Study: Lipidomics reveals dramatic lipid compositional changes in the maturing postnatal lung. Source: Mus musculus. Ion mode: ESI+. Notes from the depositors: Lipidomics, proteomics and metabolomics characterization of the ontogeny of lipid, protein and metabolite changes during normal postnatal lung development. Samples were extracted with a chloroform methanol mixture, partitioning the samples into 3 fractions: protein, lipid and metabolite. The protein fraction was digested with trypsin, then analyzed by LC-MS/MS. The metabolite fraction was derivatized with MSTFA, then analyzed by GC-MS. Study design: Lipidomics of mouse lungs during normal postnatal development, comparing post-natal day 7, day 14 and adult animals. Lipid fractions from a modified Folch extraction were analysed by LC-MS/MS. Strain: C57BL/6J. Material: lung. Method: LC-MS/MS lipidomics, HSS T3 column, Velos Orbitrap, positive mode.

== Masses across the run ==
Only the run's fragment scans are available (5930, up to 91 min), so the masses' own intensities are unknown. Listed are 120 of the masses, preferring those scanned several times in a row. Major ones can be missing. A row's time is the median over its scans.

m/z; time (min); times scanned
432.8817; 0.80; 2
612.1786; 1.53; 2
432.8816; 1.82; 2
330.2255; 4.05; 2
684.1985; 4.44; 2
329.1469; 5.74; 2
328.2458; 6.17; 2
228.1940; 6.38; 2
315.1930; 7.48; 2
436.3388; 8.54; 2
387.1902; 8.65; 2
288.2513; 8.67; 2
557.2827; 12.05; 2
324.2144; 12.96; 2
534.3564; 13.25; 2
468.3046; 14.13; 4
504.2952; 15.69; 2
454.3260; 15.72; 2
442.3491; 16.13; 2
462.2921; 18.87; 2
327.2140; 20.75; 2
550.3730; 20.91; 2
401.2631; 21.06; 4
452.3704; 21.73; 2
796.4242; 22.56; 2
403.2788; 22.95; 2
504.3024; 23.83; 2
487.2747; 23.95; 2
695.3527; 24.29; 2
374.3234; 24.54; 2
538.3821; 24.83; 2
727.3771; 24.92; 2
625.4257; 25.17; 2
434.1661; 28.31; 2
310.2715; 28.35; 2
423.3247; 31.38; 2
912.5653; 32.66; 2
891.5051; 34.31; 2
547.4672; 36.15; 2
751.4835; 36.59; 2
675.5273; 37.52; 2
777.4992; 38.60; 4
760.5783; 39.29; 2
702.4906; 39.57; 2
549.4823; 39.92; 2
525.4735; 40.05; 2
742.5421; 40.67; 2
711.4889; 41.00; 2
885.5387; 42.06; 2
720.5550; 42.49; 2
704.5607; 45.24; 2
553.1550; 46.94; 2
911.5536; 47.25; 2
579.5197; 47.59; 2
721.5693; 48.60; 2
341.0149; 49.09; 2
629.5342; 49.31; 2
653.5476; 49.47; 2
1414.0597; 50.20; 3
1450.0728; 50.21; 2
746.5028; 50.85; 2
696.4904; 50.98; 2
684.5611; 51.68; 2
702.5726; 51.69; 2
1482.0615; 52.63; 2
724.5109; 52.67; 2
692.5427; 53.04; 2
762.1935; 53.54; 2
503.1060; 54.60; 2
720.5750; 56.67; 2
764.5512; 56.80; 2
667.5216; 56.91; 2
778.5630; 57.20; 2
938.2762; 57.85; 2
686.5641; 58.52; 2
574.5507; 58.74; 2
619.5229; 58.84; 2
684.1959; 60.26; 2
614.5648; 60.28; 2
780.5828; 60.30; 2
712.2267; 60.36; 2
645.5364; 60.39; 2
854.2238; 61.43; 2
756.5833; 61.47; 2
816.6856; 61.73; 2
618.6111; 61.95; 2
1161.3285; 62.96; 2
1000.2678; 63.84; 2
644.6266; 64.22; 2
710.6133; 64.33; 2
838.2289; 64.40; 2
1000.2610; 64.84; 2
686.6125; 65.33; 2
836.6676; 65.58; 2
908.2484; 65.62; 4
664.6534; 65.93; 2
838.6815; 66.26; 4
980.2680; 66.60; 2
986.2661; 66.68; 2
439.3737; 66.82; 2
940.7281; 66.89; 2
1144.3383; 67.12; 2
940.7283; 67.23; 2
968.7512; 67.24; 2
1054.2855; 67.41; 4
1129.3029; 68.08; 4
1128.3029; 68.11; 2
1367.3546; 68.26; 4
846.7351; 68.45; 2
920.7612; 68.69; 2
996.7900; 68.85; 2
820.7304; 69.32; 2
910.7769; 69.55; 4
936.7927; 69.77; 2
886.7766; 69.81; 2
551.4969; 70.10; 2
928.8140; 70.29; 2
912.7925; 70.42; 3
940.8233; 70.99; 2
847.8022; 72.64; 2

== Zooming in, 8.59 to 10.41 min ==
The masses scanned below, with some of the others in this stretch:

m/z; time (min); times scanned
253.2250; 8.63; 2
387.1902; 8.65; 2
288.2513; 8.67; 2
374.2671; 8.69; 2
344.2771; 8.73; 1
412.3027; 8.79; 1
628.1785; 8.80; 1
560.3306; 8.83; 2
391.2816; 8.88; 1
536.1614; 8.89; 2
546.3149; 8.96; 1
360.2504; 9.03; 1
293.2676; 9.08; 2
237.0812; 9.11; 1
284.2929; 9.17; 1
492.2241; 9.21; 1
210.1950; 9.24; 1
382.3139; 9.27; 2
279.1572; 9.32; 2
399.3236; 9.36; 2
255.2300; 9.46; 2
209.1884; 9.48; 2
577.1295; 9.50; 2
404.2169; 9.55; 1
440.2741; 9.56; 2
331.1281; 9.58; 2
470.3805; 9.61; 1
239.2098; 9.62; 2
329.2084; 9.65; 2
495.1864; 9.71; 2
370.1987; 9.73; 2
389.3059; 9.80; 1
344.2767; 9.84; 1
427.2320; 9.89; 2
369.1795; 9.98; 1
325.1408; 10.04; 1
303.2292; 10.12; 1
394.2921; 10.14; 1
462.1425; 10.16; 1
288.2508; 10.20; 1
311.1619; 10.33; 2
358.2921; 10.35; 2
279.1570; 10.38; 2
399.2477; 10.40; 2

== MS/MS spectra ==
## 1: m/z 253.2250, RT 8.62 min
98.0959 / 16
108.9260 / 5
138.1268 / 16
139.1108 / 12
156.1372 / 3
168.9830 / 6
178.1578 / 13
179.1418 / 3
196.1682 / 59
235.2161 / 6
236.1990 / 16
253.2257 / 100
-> Composition C15H29N2O+; not identified further.
Peak formulas, by exact mass:
- 253.2257 = C15H29N2O+ (precursor)
- 236.1990 = C15H26NO+ (loss of NH3)
- 235.2161 = C15H27N2+ (loss of H2O)
- 196.1682 = C12H22NO+ (loss of C3H7N)
- 179.1418 = C12H19O+ (loss of C3H10N2)
- 178.1578 = C12H20N+ (loss of C3H9NO)
- 156.1372 = C9H18NO+ (loss of C6H11N)
- 139.1108 = C9H15O+
- 138.1268 = C9H16N+
- 98.0959 = C6H12N+

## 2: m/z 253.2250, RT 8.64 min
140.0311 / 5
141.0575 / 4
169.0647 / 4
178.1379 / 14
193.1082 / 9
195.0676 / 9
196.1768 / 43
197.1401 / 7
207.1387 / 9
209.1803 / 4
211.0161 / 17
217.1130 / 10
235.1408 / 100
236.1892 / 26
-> Composition C15H29N2O+; not identified further. A better scan would help confirm this. Some main peaks are unassigned, so the spectrum may be mixed.

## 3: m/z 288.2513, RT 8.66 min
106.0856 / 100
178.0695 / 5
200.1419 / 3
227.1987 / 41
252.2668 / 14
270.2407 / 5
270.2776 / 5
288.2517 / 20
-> [M+H]+ of C16H33NO3; probably Lauryl diethanolamide, CCCCCCCCCCCC(=O)N(CCO)CCO or a near isomer.
Peak formulas, by exact mass:
- 288.2517 = C16H34NO3+ (precursor)
- 270.2407 = C16H32NO2+ (loss of H2O)
- 227.1987 = C14H27O2+ (loss of C2H7NO)
- 106.0856 = C4H12NO2+
Candidates for C16H33NO3 [M+H]+, with the chance of each:
- Lauryl diethanolamide, CCCCCCCCCCCC(=O)N(CCO)CCO (0.42)
- none of these (0.58)

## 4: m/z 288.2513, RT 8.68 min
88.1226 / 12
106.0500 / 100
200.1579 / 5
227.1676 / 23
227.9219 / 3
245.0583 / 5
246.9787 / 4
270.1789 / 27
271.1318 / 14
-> Tentative composition C16H34NO3+. A better scan would help confirm this.
Peak formulas, by exact mass:
- 106.0500 = C3H8NO3+
Candidates for C16H33NO3 [M+H]+, with the chance of each:
- Lauryl diethanolamide, CCCCCCCCCCCC(=O)N(CCO)CCO (0.23)
- none of these (0.77)

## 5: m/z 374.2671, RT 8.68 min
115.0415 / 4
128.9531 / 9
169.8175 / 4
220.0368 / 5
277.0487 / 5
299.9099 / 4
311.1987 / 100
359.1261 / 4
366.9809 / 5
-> Ranked ion formulas (unconfirmed): C23H36NO3+, score 0.32.

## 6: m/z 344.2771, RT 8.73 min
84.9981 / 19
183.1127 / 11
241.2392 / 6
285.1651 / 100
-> Tentative composition C19H38NO4+. A better scan would help confirm this. Some main peaks are unassigned, so the spectrum may be mixed.

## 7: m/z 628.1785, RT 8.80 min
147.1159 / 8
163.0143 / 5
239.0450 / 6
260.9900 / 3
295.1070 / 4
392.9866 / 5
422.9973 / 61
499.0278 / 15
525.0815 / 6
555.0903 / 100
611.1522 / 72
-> Neutral losses: NH3 to 611.1522. By mass alone: 147.1159 C11H15+. Ranked ion formulas (unconfirmed): C34H31ClN3O7+, score 0.16.

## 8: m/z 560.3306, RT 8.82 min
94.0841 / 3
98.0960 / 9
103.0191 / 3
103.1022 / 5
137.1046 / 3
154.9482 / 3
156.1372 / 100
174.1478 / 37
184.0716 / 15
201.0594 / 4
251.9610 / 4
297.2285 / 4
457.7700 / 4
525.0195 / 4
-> By mass alone: 174.1478 C9H20NO2+, 156.1372 C9H18NO+, 98.0960 C6H12N+.

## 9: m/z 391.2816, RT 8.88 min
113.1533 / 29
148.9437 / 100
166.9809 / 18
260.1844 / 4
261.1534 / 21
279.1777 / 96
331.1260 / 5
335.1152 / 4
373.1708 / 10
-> Tentative composition C24H39O4+. A better scan would help confirm this. Some main peaks are unassigned, so the spectrum may be mixed.

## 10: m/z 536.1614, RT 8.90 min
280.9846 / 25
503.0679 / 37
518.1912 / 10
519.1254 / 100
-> Likely siloxane background ion. A better scan would help confirm this.

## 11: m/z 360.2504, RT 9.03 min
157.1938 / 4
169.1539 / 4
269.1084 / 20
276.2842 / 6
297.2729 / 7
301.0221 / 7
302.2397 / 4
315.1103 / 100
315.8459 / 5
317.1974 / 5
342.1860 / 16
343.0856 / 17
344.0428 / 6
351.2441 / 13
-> Tentative composition C22H34NO3+. Some main peaks are unassigned, so the spectrum may be mixed.

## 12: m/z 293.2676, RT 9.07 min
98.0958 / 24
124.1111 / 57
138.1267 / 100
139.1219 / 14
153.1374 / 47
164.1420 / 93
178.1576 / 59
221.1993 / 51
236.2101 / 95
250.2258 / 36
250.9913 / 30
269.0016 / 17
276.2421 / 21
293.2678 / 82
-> C17H33N4+; most likely C17H32N4 as [M+H]+. No structure assigned.
Peak formulas, by exact mass:
- 293.2678 = C17H33N4+ (precursor)
- 276.2421 = C17H30N3+ (loss of NH3)
- 250.2258 = C15H28N3+ (loss of C2H5N)
- 236.2101 = C14H26N3+ (loss of C3H7N)
- 221.1993 = C14H25N2+ (loss of C3H8N2)
- 178.1576 = C12H20N+
- 164.1420 = C11H18N+
- 153.1374 = C9H17N2+
- 139.1219 = C8H15N2+
- 138.1267 = C9H16N+
- 124.1111 = C8H14N+
- 98.0958 = C6H12N+

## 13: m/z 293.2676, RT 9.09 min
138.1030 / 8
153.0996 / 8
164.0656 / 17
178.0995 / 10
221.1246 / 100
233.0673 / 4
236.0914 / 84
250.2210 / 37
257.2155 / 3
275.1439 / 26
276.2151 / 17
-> Composition C17H33N4+; not identified further. A better scan would help confirm this. Some main peaks are unassigned, so the spectrum may be mixed.

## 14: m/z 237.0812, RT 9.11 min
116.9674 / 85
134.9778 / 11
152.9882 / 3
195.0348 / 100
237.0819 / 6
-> Likely inorganic or metal-containing ion.

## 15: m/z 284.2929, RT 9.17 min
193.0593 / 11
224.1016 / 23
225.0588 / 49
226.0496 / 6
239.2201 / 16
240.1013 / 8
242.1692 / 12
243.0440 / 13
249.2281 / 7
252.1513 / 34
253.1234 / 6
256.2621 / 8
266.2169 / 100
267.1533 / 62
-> Tentative composition C18H38NO+. Some main peaks are unassigned, so the spectrum may be mixed.

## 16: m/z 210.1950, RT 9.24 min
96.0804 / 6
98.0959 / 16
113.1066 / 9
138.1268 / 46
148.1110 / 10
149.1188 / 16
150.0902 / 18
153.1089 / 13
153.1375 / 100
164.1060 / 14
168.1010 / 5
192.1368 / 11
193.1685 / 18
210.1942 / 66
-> C12H24N3+; most likely C12H23N3 as [M+H]+. No structure assigned.
Peak formulas, by exact mass:
- 210.1942 = C12H24N3+ (precursor)
- 193.1685 = C12H21N2+ (loss of NH3)
- 153.1375 = C9H17N2+ (loss of C3H7N)
- 149.1188 = C10H15N+•
- 138.1268 = C9H16N+ (loss of C3H8N2)
- 113.1066 = C6H13N2+ (loss of C6H11N)
- 98.0959 = C6H12N+
- 96.0804 = C6H10N+

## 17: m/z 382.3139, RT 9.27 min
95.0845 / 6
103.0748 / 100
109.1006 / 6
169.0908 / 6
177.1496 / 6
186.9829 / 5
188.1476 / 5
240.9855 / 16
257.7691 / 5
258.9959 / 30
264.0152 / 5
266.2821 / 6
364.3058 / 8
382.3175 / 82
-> By mass alone: 109.1006 C8H13+, 103.0748 C5H11O2+, 95.0845 C7H11+.

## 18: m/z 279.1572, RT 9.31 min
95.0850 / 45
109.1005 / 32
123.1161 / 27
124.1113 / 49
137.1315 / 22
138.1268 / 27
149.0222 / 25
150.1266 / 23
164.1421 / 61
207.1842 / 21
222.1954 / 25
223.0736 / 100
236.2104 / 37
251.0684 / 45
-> Tentative composition C16H23O4+. A better scan would help confirm this.

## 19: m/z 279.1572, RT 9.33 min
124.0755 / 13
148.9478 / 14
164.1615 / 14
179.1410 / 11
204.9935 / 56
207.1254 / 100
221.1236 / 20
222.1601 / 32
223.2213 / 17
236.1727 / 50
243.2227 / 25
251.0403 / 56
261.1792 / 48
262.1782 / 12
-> Tentative composition C16H23O4+. A better scan would help confirm this. Some main peaks are unassigned, so the spectrum may be mixed.

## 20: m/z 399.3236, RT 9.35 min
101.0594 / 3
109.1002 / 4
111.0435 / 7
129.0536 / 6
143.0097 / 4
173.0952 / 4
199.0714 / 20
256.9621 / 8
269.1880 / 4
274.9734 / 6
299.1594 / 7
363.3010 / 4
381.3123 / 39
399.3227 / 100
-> By mass alone: 129.0536 C6H9O3+, 111.0435 C6H7O2+, 109.1002 C8H13+, 101.0594 C5H9O2+.

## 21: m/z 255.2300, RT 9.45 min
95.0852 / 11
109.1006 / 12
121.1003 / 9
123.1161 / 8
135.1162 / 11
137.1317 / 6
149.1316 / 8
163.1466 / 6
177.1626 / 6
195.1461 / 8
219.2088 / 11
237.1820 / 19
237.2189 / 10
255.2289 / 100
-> C16H31O2+; most likely C16H30O2 as [M+H]+. No structure assigned.
Peak formulas, by exact mass:
- 255.2289 = C16H31O2+ (precursor)
- 237.2189 = C16H29O+ (loss of H2O)
- 219.2088 = C16H27+ (loss of 2 H2O)
- 177.1626 = C13H21+
- 137.1317 = C10H17+
- 135.1162 = C10H15+
- 123.1161 = C9H15+
- 121.1003 = C9H13+
- 109.1006 = C8H13+
- 95.0852 = C7H11+

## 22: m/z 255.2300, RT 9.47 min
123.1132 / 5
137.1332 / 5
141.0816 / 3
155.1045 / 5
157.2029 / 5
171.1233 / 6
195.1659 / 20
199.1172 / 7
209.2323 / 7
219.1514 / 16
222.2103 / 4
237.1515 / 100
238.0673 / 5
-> Composition C16H31O2+; not identified further. A better scan would help confirm this. Some main peaks are unassigned, so the spectrum may be mixed.

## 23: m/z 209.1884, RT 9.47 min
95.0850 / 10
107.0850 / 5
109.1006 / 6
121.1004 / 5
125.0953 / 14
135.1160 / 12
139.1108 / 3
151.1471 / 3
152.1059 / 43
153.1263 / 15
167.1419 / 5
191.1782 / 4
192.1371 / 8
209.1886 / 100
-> C14H25O+; most likely C14H24O as [M+H]+. No structure assigned.
Peak formulas, by exact mass:
- 209.1886 = C14H25O+ (precursor)
- 191.1782 = C14H23+ (loss of H2O)
- 167.1419 = C11H19O+ (loss of C3H6)
- 153.1263 = C10H17O+ (loss of C4H8)
- 151.1471 = C11H19+ (loss of C3H6O)
- 139.1108 = C9H15O+ (loss of C5H10)
- 135.1160 = C10H15+ (loss of C4H10O)
- 125.0953 = C8H13O+ (loss of C6H12)
- 121.1004 = C9H13+ (loss of C5H12O)
- 109.1006 = C8H13+
- 107.0850 = C8H11+
- 95.0850 = C7H11+

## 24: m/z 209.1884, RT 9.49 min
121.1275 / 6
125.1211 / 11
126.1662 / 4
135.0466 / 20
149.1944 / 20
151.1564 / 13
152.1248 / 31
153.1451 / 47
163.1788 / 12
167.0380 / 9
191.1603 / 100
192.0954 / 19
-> Composition C14H25O+; not identified further. A better scan would help confirm this. Some main peaks are unassigned, so the spectrum may be mixed.

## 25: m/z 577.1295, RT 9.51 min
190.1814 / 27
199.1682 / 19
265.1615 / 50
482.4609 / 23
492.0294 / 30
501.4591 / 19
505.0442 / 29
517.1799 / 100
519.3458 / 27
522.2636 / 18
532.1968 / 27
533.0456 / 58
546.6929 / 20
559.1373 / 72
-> Tentative composition C30H25O12+. Some main peaks are unassigned, so the spectrum may be mixed.

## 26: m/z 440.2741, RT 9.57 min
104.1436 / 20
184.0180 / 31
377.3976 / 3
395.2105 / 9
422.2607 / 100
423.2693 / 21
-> Composition C20H43NO7P+; not identified further. A better scan would help confirm this.

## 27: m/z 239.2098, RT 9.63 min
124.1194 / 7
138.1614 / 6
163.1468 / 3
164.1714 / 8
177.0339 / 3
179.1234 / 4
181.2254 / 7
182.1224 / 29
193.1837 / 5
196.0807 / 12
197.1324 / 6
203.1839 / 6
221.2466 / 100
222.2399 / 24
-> Composition C14H27N2O+; not identified further. A better scan would help confirm this. Some main peaks are unassigned, so the spectrum may be mixed.

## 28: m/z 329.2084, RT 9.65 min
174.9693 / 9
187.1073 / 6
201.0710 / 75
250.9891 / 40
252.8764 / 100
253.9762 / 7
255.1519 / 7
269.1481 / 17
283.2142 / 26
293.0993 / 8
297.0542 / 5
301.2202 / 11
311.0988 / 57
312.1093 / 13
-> Composition C21H29O3+; not identified further. A better scan would help confirm this. Some main peaks are unassigned, so the spectrum may be mixed.

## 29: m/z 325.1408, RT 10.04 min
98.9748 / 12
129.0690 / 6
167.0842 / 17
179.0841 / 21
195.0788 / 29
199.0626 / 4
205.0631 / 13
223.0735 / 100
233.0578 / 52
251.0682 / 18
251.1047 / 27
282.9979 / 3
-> C20H21O4+; most likely C20H20O4 as [M+H]+. No structure assigned.
Peak formulas, by exact mass:
- 251.1047 = C17H15O2+ (loss of C3H6O2)
- 251.0682 = C16H11O3+ (loss of C4H10O)
- 223.0735 = C15H11O2+
- 205.0631 = C15H9O+
- 195.0788 = C14H11O+
- 179.0841 = C14H11+
- 167.0842 = C13H11+
- 129.0690 = C10H9+
Candidates for C20H20O4 [M+H]+, with the chance of each:
- diethyl (E)-2,3-diphenylbut-2-enedioate, CCOC(=O)C(=C(C(=O)OCC)c1ccccc1)c1ccccc1 (0.32)
- none of these (0.68)

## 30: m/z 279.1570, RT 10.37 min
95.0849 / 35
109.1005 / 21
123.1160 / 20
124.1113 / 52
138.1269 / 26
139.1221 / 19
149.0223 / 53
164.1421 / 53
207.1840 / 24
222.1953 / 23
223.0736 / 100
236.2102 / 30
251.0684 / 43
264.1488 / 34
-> By mass alone: 139.1221 C8H15N2+, 138.1269 C9H16N+, 124.1113 C8H14N+, 123.1160 C9H15+, 109.1005 C8H13+, 95.0849 C7H11+.

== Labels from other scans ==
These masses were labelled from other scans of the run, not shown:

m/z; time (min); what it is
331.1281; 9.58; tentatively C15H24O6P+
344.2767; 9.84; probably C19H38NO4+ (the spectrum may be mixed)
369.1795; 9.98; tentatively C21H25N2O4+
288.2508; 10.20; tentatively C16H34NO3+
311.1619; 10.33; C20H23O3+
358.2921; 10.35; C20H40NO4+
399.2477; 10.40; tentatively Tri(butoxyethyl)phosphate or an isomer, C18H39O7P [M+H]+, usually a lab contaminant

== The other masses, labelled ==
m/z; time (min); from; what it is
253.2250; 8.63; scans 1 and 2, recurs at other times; C15H29N2O+ (perhaps background, or a peak's tail)
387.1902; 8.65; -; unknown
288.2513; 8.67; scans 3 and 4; likely Lauryl diethanolamide or an isomer, C16H33NO3 [M+H]+, usually a lab contaminant
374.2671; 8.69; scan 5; unknown
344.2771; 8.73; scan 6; tentatively C19H38NO4+ (the spectrum may be mixed)
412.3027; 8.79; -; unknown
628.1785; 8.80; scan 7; unknown
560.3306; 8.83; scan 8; unknown
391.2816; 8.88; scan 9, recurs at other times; tentatively C24H39O4+ (the spectrum may be mixed) (perhaps background, or a peak's tail)
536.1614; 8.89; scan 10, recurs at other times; probably a siloxane background ion (perhaps background, or a peak's tail)
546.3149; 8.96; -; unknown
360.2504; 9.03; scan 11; tentatively C22H34NO3+ (the spectrum may be mixed)
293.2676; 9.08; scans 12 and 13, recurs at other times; probably C17H32N4 [M+H]+ (perhaps background, or a peak's tail)
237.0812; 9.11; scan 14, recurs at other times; probably an inorganic or metal-containing ion (perhaps background, or a peak's tail)
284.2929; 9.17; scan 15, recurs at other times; tentatively C18H38NO+ (the spectrum may be mixed) (perhaps background, or a peak's tail)
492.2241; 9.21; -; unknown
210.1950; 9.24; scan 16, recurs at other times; probably C12H23N3 [M+H]+ (perhaps background, or a peak's tail)
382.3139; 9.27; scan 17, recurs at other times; unknown (perhaps background, or a peak's tail)
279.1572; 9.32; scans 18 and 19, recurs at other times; tentatively C16H23O4+ (perhaps background, or a peak's tail)
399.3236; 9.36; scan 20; unknown
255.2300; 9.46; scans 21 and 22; probably C16H30O2 [M+H]+
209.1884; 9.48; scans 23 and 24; probably C14H24O [M+H]+
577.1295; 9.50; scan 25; tentatively C30H25O12+ (the spectrum may be mixed)
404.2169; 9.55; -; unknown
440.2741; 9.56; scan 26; probably C20H43NO7P+
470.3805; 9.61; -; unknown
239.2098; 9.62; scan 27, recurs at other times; probably C14H27N2O+ (the spectrum may be mixed) (perhaps background, or a peak's tail)
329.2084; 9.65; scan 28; probably C21H29O3+ (the spectrum may be mixed)
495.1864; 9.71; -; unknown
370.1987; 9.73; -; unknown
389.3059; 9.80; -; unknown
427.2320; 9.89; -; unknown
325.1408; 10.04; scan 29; probably C20H20O4 [M+H]+
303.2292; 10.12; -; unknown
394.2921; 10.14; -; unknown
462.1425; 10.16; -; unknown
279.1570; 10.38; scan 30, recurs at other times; unknown (perhaps background, or a peak's tail)